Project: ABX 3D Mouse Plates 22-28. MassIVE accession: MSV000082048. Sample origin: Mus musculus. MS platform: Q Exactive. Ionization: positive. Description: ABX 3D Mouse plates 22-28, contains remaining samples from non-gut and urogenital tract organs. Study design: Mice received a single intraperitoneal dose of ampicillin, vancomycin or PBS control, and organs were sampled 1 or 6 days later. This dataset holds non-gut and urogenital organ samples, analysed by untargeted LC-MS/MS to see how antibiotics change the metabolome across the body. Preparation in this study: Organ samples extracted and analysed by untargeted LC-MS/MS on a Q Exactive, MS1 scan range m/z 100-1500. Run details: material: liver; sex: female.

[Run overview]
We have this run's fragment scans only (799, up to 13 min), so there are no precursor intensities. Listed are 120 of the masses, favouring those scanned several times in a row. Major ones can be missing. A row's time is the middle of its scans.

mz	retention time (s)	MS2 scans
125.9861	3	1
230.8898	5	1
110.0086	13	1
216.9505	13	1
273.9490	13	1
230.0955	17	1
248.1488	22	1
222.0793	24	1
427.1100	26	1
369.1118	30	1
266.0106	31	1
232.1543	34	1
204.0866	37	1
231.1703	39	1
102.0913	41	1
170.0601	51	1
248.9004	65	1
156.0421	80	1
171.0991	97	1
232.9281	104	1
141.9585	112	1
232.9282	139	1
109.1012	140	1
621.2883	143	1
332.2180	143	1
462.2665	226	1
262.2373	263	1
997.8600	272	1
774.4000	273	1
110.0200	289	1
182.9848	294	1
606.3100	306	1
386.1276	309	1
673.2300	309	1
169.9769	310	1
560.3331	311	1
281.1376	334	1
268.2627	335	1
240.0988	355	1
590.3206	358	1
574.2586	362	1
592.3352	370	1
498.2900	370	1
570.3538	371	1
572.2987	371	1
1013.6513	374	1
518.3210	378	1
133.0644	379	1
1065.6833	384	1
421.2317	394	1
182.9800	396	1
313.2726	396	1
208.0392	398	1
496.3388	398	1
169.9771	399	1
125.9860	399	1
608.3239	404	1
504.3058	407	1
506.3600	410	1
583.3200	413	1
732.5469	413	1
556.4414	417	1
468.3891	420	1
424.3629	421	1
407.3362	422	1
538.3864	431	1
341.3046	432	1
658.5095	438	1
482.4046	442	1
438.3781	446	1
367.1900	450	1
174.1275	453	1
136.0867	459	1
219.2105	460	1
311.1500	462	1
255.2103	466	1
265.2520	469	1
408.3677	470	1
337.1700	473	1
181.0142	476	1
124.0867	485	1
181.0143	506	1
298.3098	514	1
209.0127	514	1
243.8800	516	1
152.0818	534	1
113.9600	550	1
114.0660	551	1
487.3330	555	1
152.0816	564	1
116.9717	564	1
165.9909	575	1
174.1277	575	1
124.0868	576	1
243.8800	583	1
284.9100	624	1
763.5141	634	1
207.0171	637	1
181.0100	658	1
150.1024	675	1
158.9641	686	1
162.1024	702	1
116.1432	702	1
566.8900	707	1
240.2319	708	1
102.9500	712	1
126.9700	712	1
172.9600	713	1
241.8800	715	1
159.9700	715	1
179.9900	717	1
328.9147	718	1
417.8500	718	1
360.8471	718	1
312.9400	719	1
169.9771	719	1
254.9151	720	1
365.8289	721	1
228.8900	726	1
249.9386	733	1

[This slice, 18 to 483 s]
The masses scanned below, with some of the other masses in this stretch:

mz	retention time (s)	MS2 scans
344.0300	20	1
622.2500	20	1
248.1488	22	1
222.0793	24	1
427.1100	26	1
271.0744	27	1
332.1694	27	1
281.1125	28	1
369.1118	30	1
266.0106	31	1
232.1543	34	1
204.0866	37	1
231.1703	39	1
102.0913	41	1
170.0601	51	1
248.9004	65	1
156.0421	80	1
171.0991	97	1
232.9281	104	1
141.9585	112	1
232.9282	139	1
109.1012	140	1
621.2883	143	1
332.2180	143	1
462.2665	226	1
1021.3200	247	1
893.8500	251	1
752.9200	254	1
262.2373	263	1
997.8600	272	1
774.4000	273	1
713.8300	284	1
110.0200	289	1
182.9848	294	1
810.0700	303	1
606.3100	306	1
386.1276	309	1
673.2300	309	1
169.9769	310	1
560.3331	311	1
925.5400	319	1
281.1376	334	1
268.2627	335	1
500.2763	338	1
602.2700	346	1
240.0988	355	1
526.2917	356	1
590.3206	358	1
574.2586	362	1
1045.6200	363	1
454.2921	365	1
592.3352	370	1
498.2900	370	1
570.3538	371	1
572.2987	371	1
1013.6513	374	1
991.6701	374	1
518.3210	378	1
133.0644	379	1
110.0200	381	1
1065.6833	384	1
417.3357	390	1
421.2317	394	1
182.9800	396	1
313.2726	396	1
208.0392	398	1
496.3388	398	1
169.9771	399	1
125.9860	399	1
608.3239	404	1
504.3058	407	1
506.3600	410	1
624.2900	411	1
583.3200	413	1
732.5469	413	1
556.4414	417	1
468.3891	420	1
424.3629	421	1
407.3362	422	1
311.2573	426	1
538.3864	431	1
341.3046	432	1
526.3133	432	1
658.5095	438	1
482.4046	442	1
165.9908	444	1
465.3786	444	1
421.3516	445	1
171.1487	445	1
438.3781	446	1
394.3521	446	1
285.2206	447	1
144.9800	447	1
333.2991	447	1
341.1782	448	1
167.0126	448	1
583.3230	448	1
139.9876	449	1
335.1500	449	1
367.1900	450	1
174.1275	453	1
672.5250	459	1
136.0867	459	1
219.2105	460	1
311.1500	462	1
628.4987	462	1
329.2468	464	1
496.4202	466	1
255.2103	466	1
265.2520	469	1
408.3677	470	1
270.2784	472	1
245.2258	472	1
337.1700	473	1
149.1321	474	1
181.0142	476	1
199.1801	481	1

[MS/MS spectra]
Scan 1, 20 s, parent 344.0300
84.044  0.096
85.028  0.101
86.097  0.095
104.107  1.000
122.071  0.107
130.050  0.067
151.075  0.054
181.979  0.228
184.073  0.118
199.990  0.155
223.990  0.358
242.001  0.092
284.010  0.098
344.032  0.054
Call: Low-mass fragments fit 130.050 C5H8NO3+, 122.071 C6H8N3+, 104.107 C5H14NO+, 86.097 C5H12N+, 85.028 C4H5O2+, 84.044 C4H6NO+.

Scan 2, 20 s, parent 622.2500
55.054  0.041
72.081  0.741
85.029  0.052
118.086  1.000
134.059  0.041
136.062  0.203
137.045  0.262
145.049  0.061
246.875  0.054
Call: Low-mass fragments fit 137.045 C5H5N4O+, 136.062 C5H6N5+, 118.086 C5H12NO2+, 85.029 C4H5O2+, 72.081 C4H10N+.

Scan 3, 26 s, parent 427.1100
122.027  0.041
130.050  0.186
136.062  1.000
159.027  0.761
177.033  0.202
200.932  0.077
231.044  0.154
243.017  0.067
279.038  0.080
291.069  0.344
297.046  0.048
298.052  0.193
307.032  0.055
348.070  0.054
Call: Low-mass fragments fit 136.062 C5H6N5+, 130.050 C5H8NO3+.

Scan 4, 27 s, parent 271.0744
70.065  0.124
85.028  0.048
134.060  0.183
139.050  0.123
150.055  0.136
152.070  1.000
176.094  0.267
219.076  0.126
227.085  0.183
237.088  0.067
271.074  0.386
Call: [M+H]+ of C11H14N2O4S; best candidate, uncertain: Cc1ncc(CO)c(C2NC(C(=O)O)CS2)c1O.
Peaks:
70.065 = C4H8N+
85.028 = C4H5O2+
134.060 = C8H8NO+
139.050 = C6H7N2O2+
150.055 = C8H8NO2+
152.070 = C8H10NO2+
176.094 = C10H12N2O+•
219.076 = C11H11N2O3+
227.085 = C10H15N2O2S+ loss of CO2
237.088 = C11H13N2O4+ loss of H2S
271.074 = precursor
Possible structures for C11H14N2O4S [M+H]+ (probability):
Cc1ncc(CO)c(C2NC(C(=O)O)CS2)c1O 53%
Cc1ncc(CO)c(C=NC(CS)C(=O)O)c1O (in silico) 7%
something else 40%

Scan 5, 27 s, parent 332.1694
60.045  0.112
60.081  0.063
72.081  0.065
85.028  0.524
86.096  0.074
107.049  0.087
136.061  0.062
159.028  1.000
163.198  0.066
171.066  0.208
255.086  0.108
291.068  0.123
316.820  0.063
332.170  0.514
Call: Ion formula C15H26NO7+; adduct and structure open. A better scan would help confirm this.

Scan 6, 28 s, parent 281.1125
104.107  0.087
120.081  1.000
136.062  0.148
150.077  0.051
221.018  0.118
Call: [M+H]+ of C13H16N2O5; probably H-phe-asp-oh, NC(Cc1ccccc1)C(=O)NC(CC(=O)O)C(=O)O or a near isomer. Likely class: Carboxylic acids and derivatives.
Peaks:
120.081 = C8H10N+

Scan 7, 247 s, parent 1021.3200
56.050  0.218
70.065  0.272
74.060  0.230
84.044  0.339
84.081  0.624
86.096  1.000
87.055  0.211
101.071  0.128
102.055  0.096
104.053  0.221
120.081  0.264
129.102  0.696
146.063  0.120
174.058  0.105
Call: Low-mass fragments fit 129.102 C6H13N2O+, 120.081 C8H10N+, 102.055 C4H8NO2+, 101.071 C4H9N2O+, 87.055 C3H7N2O+, 86.096 C5H12N+, 84.081 C5H10N+, 84.044 C4H6NO+, 74.060 C3H8NO+, 70.065 C4H8N+, 56.050 C3H6N+.

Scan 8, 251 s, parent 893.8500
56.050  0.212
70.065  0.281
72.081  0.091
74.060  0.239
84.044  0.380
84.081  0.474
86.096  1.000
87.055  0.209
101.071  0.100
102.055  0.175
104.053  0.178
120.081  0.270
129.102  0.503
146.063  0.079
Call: Low-mass fragments fit 129.102 C6H13N2O+, 120.081 C8H10N+, 102.055 C4H8NO2+, 101.071 C4H9N2O+, 87.055 C3H7N2O+, 86.096 C5H12N+, 84.081 C5H10N+, 84.044 C4H6NO+, 74.060 C3H8NO+, 72.081 C4H10N+, 70.065 C4H8N+, 56.050 C3H6N+.

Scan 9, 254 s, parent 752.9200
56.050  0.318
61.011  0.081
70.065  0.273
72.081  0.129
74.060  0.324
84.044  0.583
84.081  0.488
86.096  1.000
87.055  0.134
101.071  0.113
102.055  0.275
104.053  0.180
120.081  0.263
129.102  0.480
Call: Low-mass fragments fit 129.102 C6H13N2O+, 120.081 C8H10N+, 102.055 C4H8NO2+, 101.071 C4H9N2O+, 87.055 C3H7N2O+, 86.096 C5H12N+, 84.081 C5H10N+, 84.044 C4H6NO+, 74.060 C3H8NO+, 72.081 C4H10N+, 70.065 C4H8N+, 56.050 C3H6N+.

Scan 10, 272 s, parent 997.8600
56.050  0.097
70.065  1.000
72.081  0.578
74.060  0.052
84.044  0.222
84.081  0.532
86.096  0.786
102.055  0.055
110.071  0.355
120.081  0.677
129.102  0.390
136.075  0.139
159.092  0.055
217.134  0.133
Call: Low-mass fragments fit 159.092 C10H11N2+, 136.075 C8H10NO+, 129.102 C6H13N2O+, 120.081 C8H10N+, 110.071 C5H8N3+, 102.055 C4H8NO2+, 86.096 C5H12N+, 84.081 C5H10N+, 84.044 C4H6NO+, 74.060 C3H8NO+, 72.081 C4H10N+, 70.065 C4H8N+, 56.050 C3H6N+.

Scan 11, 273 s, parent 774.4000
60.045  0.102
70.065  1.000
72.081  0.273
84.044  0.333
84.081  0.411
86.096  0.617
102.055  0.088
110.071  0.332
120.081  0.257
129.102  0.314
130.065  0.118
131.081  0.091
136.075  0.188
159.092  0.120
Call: Low-mass fragments fit 159.092 C10H11N2+, 136.075 C8H10NO+, 131.081 C5H11N2O2+, 130.065 C9H8N+, 129.102 C6H13N2O+, 120.081 C8H10N+, 110.071 C5H8N3+, 102.055 C4H8NO2+, 86.096 C5H12N+, 84.081 C5H10N+, 84.044 C4H6NO+, 72.081 C4H10N+, 70.065 C4H8N+, 60.045 C2H6NO+.

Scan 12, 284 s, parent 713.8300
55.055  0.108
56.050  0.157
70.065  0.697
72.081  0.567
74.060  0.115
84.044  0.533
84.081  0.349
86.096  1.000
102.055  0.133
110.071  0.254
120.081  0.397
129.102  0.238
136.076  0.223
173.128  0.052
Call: Low-mass fragments fit 173.128 C8H17N2O2+, 136.076 C8H10NO+, 129.102 C6H13N2O+, 120.081 C8H10N+, 110.071 C5H8N3+, 102.055 C4H8NO2+, 86.096 C5H12N+, 84.081 C5H10N+, 84.044 C4H6NO+, 74.060 C3H8NO+, 72.081 C4H10N+, 70.065 C4H8N+, 56.050 C3H6N+, 55.055 C4H7+.

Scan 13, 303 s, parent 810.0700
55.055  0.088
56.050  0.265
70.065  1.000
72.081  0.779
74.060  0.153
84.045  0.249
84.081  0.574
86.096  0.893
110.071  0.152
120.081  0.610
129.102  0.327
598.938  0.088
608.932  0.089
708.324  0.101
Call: Low-mass fragments fit 129.102 C6H13N2O+, 120.081 C8H10N+, 110.071 C5H8N3+, 86.096 C5H12N+, 84.081 C5H10N+, 84.045 C4H6NO+, 74.060 C3H8NO+, 72.081 C4H10N+, 70.065 C4H8N+, 56.050 C3H6N+, 55.055 C4H7+.

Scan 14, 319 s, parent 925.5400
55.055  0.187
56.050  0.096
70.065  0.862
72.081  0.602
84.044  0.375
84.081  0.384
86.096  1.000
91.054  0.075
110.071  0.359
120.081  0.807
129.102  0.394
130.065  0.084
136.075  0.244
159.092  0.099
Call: Low-mass fragments fit 159.092 C10H11N2+, 136.075 C8H10NO+, 130.065 C9H8N+, 129.102 C6H13N2O+, 120.081 C8H10N+, 110.071 C5H8N3+, 91.054 C7H7+, 86.096 C5H12N+, 84.081 C5H10N+, 84.044 C4H6NO+, 72.081 C4H10N+, 70.065 C4H8N+, 56.050 C3H6N+, 55.055 C4H7+.

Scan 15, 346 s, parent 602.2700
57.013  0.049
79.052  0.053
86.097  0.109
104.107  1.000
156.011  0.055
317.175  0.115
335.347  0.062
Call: Low-mass fragments fit 104.107 C5H14NO+, 86.097 C5H12N+.

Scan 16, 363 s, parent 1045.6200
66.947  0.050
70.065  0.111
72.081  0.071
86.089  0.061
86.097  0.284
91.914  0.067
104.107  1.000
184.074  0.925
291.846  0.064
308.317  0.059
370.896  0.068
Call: Low-mass fragments fit 104.107 C5H14NO+, 86.097 C5H12N+, 72.081 C4H10N+, 70.065 C4H8N+.

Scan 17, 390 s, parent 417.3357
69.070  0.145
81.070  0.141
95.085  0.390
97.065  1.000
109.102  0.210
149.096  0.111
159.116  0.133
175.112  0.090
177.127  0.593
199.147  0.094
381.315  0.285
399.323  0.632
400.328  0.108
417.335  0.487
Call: Likely formula C27H44O3 ([M+H]+, ion C27H45O3+). Likely class: Steroids and steroid derivatives.
Peaks:
69.070 = C5H9+
81.070 = C6H9+
95.085 = C7H11+
97.065 = C6H9O+
109.102 = C8H13+
149.096 = C10H13O+
159.116 = C12H15+
175.112 = C12H15O+
177.127 = C12H17O+
381.315 = C27H41O+ loss of 2 H2O
417.335 = precursor
Possible structures for C27H44O3 [M+H]+ (probability):
7alpha,26-dihydroxycholest-4-en-3-one, CC(CO)CCCC(C)C1CCC2C3C(O)CC4=CC(=O)CCC4(C)C3CCC12C 25%
7alpha,25-dihydroxy-4-cholesten-3-one, CC(CCCC(C)(C)O)C1CCC2C3C(O)CC4=CC(=O)CCC4(C)C3CCC12C 5%
CC12CCC(=O)C=C1CC(CCCCCCCO)C1C2CCC2(C)C1CCC2(C)O 4%
7alpha,24-dihydroxycholest-4-en-3-one, CC(C)C(O)CCC(C)C1CCC2C3C(O)CC4=CC(=O)CCC4(C)C3CCC12C 3%
something else 63%

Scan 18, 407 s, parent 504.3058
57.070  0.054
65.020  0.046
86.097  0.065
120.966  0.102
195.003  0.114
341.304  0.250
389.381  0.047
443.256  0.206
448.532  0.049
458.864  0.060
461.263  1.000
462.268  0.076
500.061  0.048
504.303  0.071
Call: Probably LPE 18:0, C23H48NO7P, as [M+Na]+. A better scan would help confirm this.
Peaks:
57.070 = C4H9+
86.097 = C5H12N+
195.003 = C3H9NaO6P+
341.304 = C21H41O3+
461.263 = C21H43NaO7P+ loss of C2H5N
504.303 = precursor

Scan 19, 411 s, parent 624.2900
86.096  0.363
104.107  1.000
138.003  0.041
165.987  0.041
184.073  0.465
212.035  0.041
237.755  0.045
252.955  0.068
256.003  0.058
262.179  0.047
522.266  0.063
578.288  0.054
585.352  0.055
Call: Low-mass fragments fit 104.107 C5H14NO+, 86.096 C5H12N+.

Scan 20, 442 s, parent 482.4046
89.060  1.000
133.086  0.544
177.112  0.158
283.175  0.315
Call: Likely formula C25H52O7 ([M+NH4]+, ion C25H56NO7+). Likely class: Organooxygen compounds.
Peaks:
283.175 = C12H27O7+
Possible structures for C25H52O7 [M+NH4]+ (probability):
CCCCCCCCCCCCCOCCOCCOCCOCCOCCOCCO 28%
CCCCCCCCCCCC(C)OCCOCCOCCOCCOCCOCCO (in silico) 6%
something else 66%

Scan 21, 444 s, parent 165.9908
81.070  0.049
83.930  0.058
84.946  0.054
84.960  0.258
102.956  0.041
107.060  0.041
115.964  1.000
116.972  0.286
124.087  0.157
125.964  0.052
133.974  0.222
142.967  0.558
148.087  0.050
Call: Reads as inorganic or metal-containing ion.

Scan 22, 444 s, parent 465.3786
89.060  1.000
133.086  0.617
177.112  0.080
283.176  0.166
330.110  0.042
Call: Comes out with scan 20, and together they fit one molecule, C25H52O7, as [M+NH4]+ there and [M+H]+ here. That would make the ion C25H53O7+.
Peaks:
283.176 = C12H27O7+
Possible structures for C25H52O7 [M+H]+ (probability):
CCCCCCCCCCCCCOCCOCCOCCOCCOCCOCCO 18%
CCCCCCCCCCCC(C)OCCOCCOCCOCCOCCOCCO (in silico) 9%
something else 73%

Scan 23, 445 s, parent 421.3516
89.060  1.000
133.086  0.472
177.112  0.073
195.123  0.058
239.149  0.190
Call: Likely formula C23H48O6 ([M+H]+, ion C23H49O6+). Likely class: Organooxygen compounds.
Peaks:
195.123 = C8H19O5+
239.149 = C10H23O6+
Possible structures for C23H48O6 [M+H]+ (probability):
2-[2-[2-[2-(2-tridecoxyethoxy)ethoxy]ethoxy]ethoxy]ethanol, CCCCCCCCCCCCCOCCOCCOCCOCCOCCO 16%
CCCCCCCCCCCC(C)OCCOCCOCCOCCOCCO (in silico) 8%
something else 76%

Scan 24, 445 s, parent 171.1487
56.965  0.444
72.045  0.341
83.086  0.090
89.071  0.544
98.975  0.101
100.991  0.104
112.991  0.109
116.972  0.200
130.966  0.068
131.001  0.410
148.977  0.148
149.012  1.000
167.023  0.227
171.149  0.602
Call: Ion formula C9H19N2O+; adduct and structure open. Some main peaks are unassigned, so the spectrum may be mixed.

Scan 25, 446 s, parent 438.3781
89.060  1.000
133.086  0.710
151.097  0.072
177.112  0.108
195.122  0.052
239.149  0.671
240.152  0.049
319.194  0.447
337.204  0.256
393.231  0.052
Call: Elutes with scan 23, and together they fit one molecule, C23H48O6, as [M+H]+ there and [M+NH4]+ here. The ion is then C23H52NO6+.
Peaks:
151.097 = C6H15O4+
195.122 = C8H19O5+
239.149 = C10H23O6+
Possible structures for C23H48O6 [M+NH4]+ (probability):
2-[2-[2-[2-(2-tridecoxyethoxy)ethoxy]ethoxy]ethoxy]ethanol, CCCCCCCCCCCCCOCCOCCOCCOCCOCCO 14%
CCCCCCCCCCCC(C)OCCOCCOCCOCCOCCO (in silico) 9%
CCCCCCCC(CCCCC)OCCOCCOCCOCCOCCO 3%
something else 74%

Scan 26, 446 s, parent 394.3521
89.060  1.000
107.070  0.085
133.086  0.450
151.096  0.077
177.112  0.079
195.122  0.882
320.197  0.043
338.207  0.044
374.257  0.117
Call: Likely formula C21H44O5 ([M+NH4]+, ion C21H48NO5+). Likely class: Organooxygen compounds.
Peaks:
107.070 = C4H11O3+
151.096 = C6H15O4+
195.122 = C8H19O5+
Possible structures for C21H44O5 [M+NH4]+ (probability):
2-[2-[2-(2-tridecoxyethoxy)ethoxy]ethoxy]ethanol, CCCCCCCCCCCCCOCCOCCOCCOCCO 13%
2-[2-[2-(2-tridecan-7-yloxyethoxy)ethoxy]ethoxy]ethanol, CCCCCCC(CCCCCC)OCCOCCOCCOCCO 6%
CCCCCCCCCCCC(C)OCCOCCOCCOCCO (in silico) 4%
something else 77%

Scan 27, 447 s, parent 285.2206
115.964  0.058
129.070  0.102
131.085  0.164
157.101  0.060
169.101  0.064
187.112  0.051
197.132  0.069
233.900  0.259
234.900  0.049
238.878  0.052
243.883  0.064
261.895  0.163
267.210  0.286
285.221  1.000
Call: Ion formula C20H29O+; adduct and structure open.
Peaks:
129.070 = C10H9+
131.085 = C10H11+
157.101 = C12H13+
169.101 = C13H13+
187.112 = C13H15O+ loss of C7H14
197.132 = C15H17+ loss of C5H12O
267.210 = C20H27+ loss of H2O
285.221 = precursor

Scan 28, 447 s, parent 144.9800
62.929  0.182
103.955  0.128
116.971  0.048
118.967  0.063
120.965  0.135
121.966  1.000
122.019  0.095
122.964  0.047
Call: Reads as inorganic or metal-containing ion.

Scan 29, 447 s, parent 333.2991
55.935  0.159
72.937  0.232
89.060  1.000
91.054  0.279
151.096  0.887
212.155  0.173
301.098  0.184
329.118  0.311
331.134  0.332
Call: Tentative composition C19H41O4+.
Peaks:
91.054 = C7H7+
151.096 = C6H15O4+

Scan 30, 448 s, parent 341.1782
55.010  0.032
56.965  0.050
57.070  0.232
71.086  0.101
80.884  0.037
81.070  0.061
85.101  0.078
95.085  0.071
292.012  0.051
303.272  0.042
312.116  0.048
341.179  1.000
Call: Low-mass fragments fit 95.085 C7H11+, 85.101 C6H13+, 81.070 C6H9+, 71.086 C5H11+, 57.070 C4H9+.

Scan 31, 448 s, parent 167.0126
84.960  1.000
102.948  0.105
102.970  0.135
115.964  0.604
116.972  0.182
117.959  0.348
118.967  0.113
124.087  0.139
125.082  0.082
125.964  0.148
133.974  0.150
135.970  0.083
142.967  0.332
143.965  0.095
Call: Reads as inorganic or metal-containing ion.

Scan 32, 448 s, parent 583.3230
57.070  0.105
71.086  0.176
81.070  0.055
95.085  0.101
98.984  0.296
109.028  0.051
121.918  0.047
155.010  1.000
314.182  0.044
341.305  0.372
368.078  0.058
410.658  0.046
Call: Probably LPI 18:0, C27H53O12P, as [M+H-H2O]+.
Peaks:
57.070 = C4H9+
71.086 = C5H11+
81.070 = C6H9+
95.085 = C7H11+
98.984 = H4O4P+
109.028 = C6H5O2+
155.010 = C3H8O5P+
341.305 = C21H41O3+

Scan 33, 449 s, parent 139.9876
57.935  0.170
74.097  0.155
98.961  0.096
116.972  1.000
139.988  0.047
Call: Reads as inorganic or metal-containing ion. A better scan would help confirm this.

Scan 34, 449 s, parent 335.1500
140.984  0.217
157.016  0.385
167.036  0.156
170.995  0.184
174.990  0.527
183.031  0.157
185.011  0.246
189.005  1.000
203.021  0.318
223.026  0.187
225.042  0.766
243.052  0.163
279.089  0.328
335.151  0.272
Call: Likely nickel adduct ion: NiC16H27N3O+.

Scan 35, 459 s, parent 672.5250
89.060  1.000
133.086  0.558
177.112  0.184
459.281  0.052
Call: Likely formula C34H70O11 ([M+NH4]+, ion C34H74NO11+). Likely class: Organooxygen compounds.
Peaks:
89.060 = C4H9O2+
133.086 = C6H13O3+
177.112 = C8H17O4+
459.281 = C20H43O11+
Possible structures for C34H70O11 [M+NH4]+ (probability):
CCCCCCCCCCCCCCOCCOCCOCCOCCOCCOCCOCCOCCOCCOCCO 28%
CCCCCCCCCCCCC(C)OCCOCCOCCOCCOCCOCCOCCOCCOCCOCCO (in silico) 5%
something else 67%

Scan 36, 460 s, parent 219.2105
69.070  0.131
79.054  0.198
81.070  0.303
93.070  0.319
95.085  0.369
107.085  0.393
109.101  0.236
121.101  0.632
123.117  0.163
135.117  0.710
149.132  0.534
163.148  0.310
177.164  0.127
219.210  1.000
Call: Ion formula C16H27+; adduct and structure open.
Peaks:
69.070 = C5H9+
79.054 = C6H7+
81.070 = C6H9+
93.070 = C7H9+
95.085 = C7H11+
107.085 = C8H11+
109.101 = C8H13+
121.101 = C9H13+ loss of C7H14
123.117 = C9H15+ loss of C7H12
135.117 = C10H15+ loss of C6H12
149.132 = C11H17+ loss of C5H10
163.148 = C12H19+ loss of C4H8
177.164 = C13H21+ loss of C3H6
219.210 = precursor

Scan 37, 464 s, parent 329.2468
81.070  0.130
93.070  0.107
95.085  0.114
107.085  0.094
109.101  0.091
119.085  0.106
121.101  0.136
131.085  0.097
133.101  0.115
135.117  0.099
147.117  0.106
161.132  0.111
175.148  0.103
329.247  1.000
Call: Ion formula C22H33O2+; adduct and structure open. Likely class: Fatty Acyls.
Peaks:
81.070 = C6H9+
93.070 = C7H9+
95.085 = C7H11+
107.085 = C8H11+
109.101 = C8H13+
119.085 = C9H11+
121.101 = C9H13+
131.085 = C10H11+
133.101 = C10H13+
135.117 = C10H15+
147.117 = C11H15+
161.132 = C12H17+
175.148 = C13H19+
329.247 = precursor

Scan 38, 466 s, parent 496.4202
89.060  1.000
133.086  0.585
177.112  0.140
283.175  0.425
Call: Likely formula C26H54O7 ([M+NH4]+, ion C26H58NO7+). Likely class: Organooxygen compounds.
Peaks:
283.175 = C12H27O7+

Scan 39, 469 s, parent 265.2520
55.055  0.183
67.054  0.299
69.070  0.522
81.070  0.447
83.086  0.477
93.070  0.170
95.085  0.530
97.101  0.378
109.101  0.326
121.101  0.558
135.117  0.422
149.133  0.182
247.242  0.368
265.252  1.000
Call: C18H34O2, seen as [M+H-H2O]+: FA 18:1. (fatty acid).
Peaks:
55.055 = C4H7+
67.054 = C5H7+
69.070 = C5H9+
81.070 = C6H9+
83.086 = C6H11+
93.070 = C7H9+
95.085 = C7H11+
97.101 = C7H13+
109.101 = C8H13+
121.101 = C9H13+
135.117 = C10H15+
149.133 = C11H17+
247.242 = C18H31+ loss of H2O
265.252 = precursor

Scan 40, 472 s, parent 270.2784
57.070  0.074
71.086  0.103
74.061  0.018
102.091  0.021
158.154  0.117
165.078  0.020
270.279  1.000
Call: Likely formula C17H35NO ([M+H]+, ion C17H36NO+).
Peaks:
57.070 = C4H9+
71.086 = C5H11+
74.061 = C3H8NO+
102.091 = C5H12NO+
158.154 = C9H20NO+
270.279 = precursor
Possible structures for C17H35NO [M+H]+ (probability):
N,N-bis(2-ethylhexyl)formamide, CCCCC(CC)CN(C=O)CC(CC)CCCC 28%
N,N-dioctylformamide, CCCCCCCCN(C=O)CCCCCCCC 6%
N-octylnonanamide, CCCCCCCCNC(=O)CCCCCCCC 4%
something else 62%

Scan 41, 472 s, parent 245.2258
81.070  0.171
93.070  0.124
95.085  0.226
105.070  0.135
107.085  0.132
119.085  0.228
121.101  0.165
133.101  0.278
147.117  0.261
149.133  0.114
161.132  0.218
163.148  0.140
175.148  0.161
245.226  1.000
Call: Ion formula C18H29+; adduct and structure open. Possibly formed in the source.
Peaks:
81.070 = C6H9+
93.070 = C7H9+
95.085 = C7H11+
105.070 = C8H9+
107.085 = C8H11+
119.085 = C9H11+
121.101 = C9H13+
133.101 = C10H13+
147.117 = C11H15+ loss of C7H14
149.133 = C11H17+ loss of C7H12
161.132 = C12H17+ loss of C6H12
163.148 = C12H19+ loss of C6H10
175.148 = C13H19+ loss of C5H10
245.226 = precursor

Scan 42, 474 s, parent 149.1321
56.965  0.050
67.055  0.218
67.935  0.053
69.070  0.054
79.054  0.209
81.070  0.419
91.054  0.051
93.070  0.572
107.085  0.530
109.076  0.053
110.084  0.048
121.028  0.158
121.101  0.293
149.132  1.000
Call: Ion formula C11H17+; adduct and structure open.
Peaks:
67.055 = C5H7+ loss of C6H10
69.070 = C5H9+ loss of C6H8
79.054 = C6H7+ loss of C5H10
81.070 = C6H9+ loss of C5H8
91.054 = C7H7+ loss of C4H10
93.070 = C7H9+ loss of C4H8
107.085 = C8H11+ loss of C3H6
121.101 = C9H13+ loss of C2H4
149.132 = precursor

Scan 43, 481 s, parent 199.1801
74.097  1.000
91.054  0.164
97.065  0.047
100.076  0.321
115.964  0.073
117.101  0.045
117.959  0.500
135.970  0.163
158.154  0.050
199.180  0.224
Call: Likely formula C11H22N2O ([M+H]+, ion C11H23N2O+). Likely class: Organic carbonic acids and derivatives.
Peaks:
74.097 = C4H12N+
91.054 = C7H7+
97.065 = C6H9O+
100.076 = C5H10NO+ loss of C6H13N
117.101 = C5H13N2O+ loss of C6H10
158.154 = C9H20NO+ loss of C2H3N
199.180 = precursor
Possible structures for C11H22N2O [M+H]+ (probability):
3-cyclohexyl-1,1-diethylurea, CCN(CC)C(=O)NC1CCCCC1 38%
something else 62%

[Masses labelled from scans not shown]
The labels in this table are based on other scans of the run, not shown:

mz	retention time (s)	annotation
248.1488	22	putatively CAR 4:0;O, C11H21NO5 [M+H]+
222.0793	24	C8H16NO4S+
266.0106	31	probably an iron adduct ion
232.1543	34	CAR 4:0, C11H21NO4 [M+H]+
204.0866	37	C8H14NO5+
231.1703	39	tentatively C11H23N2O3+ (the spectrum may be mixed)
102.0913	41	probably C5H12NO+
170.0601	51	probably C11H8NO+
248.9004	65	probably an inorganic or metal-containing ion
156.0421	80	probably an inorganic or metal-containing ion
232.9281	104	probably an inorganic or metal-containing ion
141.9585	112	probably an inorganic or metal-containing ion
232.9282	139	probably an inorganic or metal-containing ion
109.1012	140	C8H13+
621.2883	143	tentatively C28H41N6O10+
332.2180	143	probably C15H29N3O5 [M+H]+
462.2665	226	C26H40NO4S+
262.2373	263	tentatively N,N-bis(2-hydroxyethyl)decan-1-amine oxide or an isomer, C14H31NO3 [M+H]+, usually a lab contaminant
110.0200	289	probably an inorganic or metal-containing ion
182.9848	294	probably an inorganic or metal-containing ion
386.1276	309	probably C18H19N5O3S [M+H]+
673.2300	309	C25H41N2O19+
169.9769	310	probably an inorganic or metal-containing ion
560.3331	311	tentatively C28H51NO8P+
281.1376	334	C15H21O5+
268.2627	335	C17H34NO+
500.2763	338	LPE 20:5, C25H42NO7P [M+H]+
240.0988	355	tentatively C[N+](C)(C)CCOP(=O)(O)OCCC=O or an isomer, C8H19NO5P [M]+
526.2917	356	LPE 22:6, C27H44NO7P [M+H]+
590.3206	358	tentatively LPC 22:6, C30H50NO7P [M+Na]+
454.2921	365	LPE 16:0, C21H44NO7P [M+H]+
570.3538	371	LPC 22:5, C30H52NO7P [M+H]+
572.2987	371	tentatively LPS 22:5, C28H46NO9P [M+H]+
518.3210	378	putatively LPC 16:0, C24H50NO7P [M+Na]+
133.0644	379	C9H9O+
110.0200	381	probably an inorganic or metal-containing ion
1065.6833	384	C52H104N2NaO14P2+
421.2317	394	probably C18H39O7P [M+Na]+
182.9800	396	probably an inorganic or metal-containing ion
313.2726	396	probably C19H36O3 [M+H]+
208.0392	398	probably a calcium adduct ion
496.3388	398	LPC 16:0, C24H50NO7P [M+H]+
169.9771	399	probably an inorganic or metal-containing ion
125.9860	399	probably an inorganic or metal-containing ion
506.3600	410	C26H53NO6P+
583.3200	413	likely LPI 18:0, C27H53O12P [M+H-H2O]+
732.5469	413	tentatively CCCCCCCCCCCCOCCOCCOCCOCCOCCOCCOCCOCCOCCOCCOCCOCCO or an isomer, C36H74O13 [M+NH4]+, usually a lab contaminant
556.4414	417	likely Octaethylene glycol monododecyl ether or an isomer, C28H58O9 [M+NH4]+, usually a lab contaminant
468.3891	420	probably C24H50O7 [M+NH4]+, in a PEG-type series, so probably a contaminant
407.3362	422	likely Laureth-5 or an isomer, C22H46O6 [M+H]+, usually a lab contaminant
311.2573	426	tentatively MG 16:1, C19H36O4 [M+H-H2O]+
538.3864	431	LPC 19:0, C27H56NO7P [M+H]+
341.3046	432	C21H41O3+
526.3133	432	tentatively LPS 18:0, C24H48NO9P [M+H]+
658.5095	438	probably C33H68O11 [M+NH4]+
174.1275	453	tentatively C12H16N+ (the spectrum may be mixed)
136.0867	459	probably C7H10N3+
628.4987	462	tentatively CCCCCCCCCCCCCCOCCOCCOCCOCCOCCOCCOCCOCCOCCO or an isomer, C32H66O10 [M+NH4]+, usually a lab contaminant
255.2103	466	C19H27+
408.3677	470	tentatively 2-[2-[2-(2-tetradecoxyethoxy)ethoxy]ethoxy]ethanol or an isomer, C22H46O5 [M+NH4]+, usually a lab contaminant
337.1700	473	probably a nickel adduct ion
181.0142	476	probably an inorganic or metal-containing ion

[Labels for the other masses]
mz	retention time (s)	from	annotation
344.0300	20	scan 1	unassigned
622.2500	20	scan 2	unassigned
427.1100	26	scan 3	unassigned
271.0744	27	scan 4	tentatively Cc1ncc(CO)c(C2NC(C(=O)O)CS2)c1O, C11H14N2O4S [M+H]+
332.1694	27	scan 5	probably C15H26NO7+
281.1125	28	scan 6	likely H-phe-asp-oh or an isomer, C13H16N2O5 [M+H]+
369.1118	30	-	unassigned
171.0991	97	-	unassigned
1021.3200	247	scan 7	unassigned
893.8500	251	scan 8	unassigned
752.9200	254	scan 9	unassigned
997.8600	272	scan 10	unassigned
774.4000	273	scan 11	unassigned
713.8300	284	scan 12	unassigned
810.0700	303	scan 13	unassigned
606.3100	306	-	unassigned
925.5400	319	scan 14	unassigned
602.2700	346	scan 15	unassigned
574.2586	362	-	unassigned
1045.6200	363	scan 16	unassigned
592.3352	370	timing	probably [M+Na]+ of the molecule that gives 570.3538 (LPC 22:5)
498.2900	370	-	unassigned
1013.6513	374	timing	probably [2M+Na]+ of the molecule that gives 518.3210 (putatively LPC 16:0)
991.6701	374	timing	probably [2M+H]+ of the molecule that gives 518.3210 (putatively LPC 16:0)
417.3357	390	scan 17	probably C27H44O3 [M+H]+
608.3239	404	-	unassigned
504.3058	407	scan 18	likely LPE 18:0, C23H48NO7P [M+Na]+
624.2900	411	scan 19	unassigned
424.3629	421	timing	probably [M+NH4]+ of the molecule that gives 407.3362 (likely Laureth-5 or an isomer), usually a lab contaminant
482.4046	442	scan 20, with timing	probably [M+NH4]+ of the molecule that gives 465.3786 (C25H52O7)
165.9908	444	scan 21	probably an inorganic or metal-containing ion
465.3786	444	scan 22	probably C25H52O7 [M+H]+
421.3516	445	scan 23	probably C23H48O6 [M+H]+
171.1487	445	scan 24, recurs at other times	probably C9H19N2O+ (the spectrum may be mixed) (perhaps background, or a peak's tail)
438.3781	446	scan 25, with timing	probably [M+NH4]+ of the molecule that gives 421.3516 (C23H48O6)
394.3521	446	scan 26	probably C21H44O5 [M+NH4]+, in a PEG-type series, so probably a contaminant
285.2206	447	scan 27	C20H29O+
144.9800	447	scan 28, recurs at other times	probably an inorganic or metal-containing ion (perhaps background, or a peak's tail)
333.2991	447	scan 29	tentatively C19H41O4+
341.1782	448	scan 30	unassigned
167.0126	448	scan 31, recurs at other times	probably an inorganic or metal-containing ion (perhaps background, or a peak's tail)
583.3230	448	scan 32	likely LPI 18:0, C27H53O12P [M+H-H2O]+
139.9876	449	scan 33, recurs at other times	probably an inorganic or metal-containing ion (perhaps background, or a peak's tail)
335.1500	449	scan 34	probably a nickel adduct ion
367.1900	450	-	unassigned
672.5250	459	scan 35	probably C34H70O11 [M+NH4]+, in a PEG-type series, so probably a contaminant
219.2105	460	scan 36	C16H27+
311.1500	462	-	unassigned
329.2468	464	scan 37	C22H33O2+
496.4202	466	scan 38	probably C26H54O7 [M+NH4]+, in a PEG-type series, so probably a contaminant
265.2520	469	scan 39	putatively FA 18:1, C18H34O2 [M+H-H2O]+
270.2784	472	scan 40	probably C17H35NO [M+H]+
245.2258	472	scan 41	C18H29+
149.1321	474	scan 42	C11H17+
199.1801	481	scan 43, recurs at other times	probably C11H22N2O [M+H]+ (perhaps background, or a peak's tail)

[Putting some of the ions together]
- At 371 s, 2 masses probably come from one molecule, LPC 22:5 (C30H52NO7P): 570.3538 [M+H]+ and 592.3352 [M+Na]+.
- At 378 s, 3 masses probably come from one molecule, putatively LPC 16:0 (C24H50NO7P): 518.3210 [M+Na]+, 991.6701 [2M+H]+ and 1013.6513 [2M+Na]+.
- At 422 s, 2 masses probably come from one molecule, likely Laureth-5 or an isomer (C22H46O6), usually a lab contaminant: 407.3362 [M+H]+ and 424.3629 [M+NH4]+.
- At 444 s, 2 masses probably come from one molecule, C25H52O7: 465.3786 [M+H]+ and 482.4046 [M+NH4]+.
- At 445 s, 2 masses probably come from one molecule, C23H48O6: 421.3516 [M+H]+ and 438.3781 [M+NH4]+.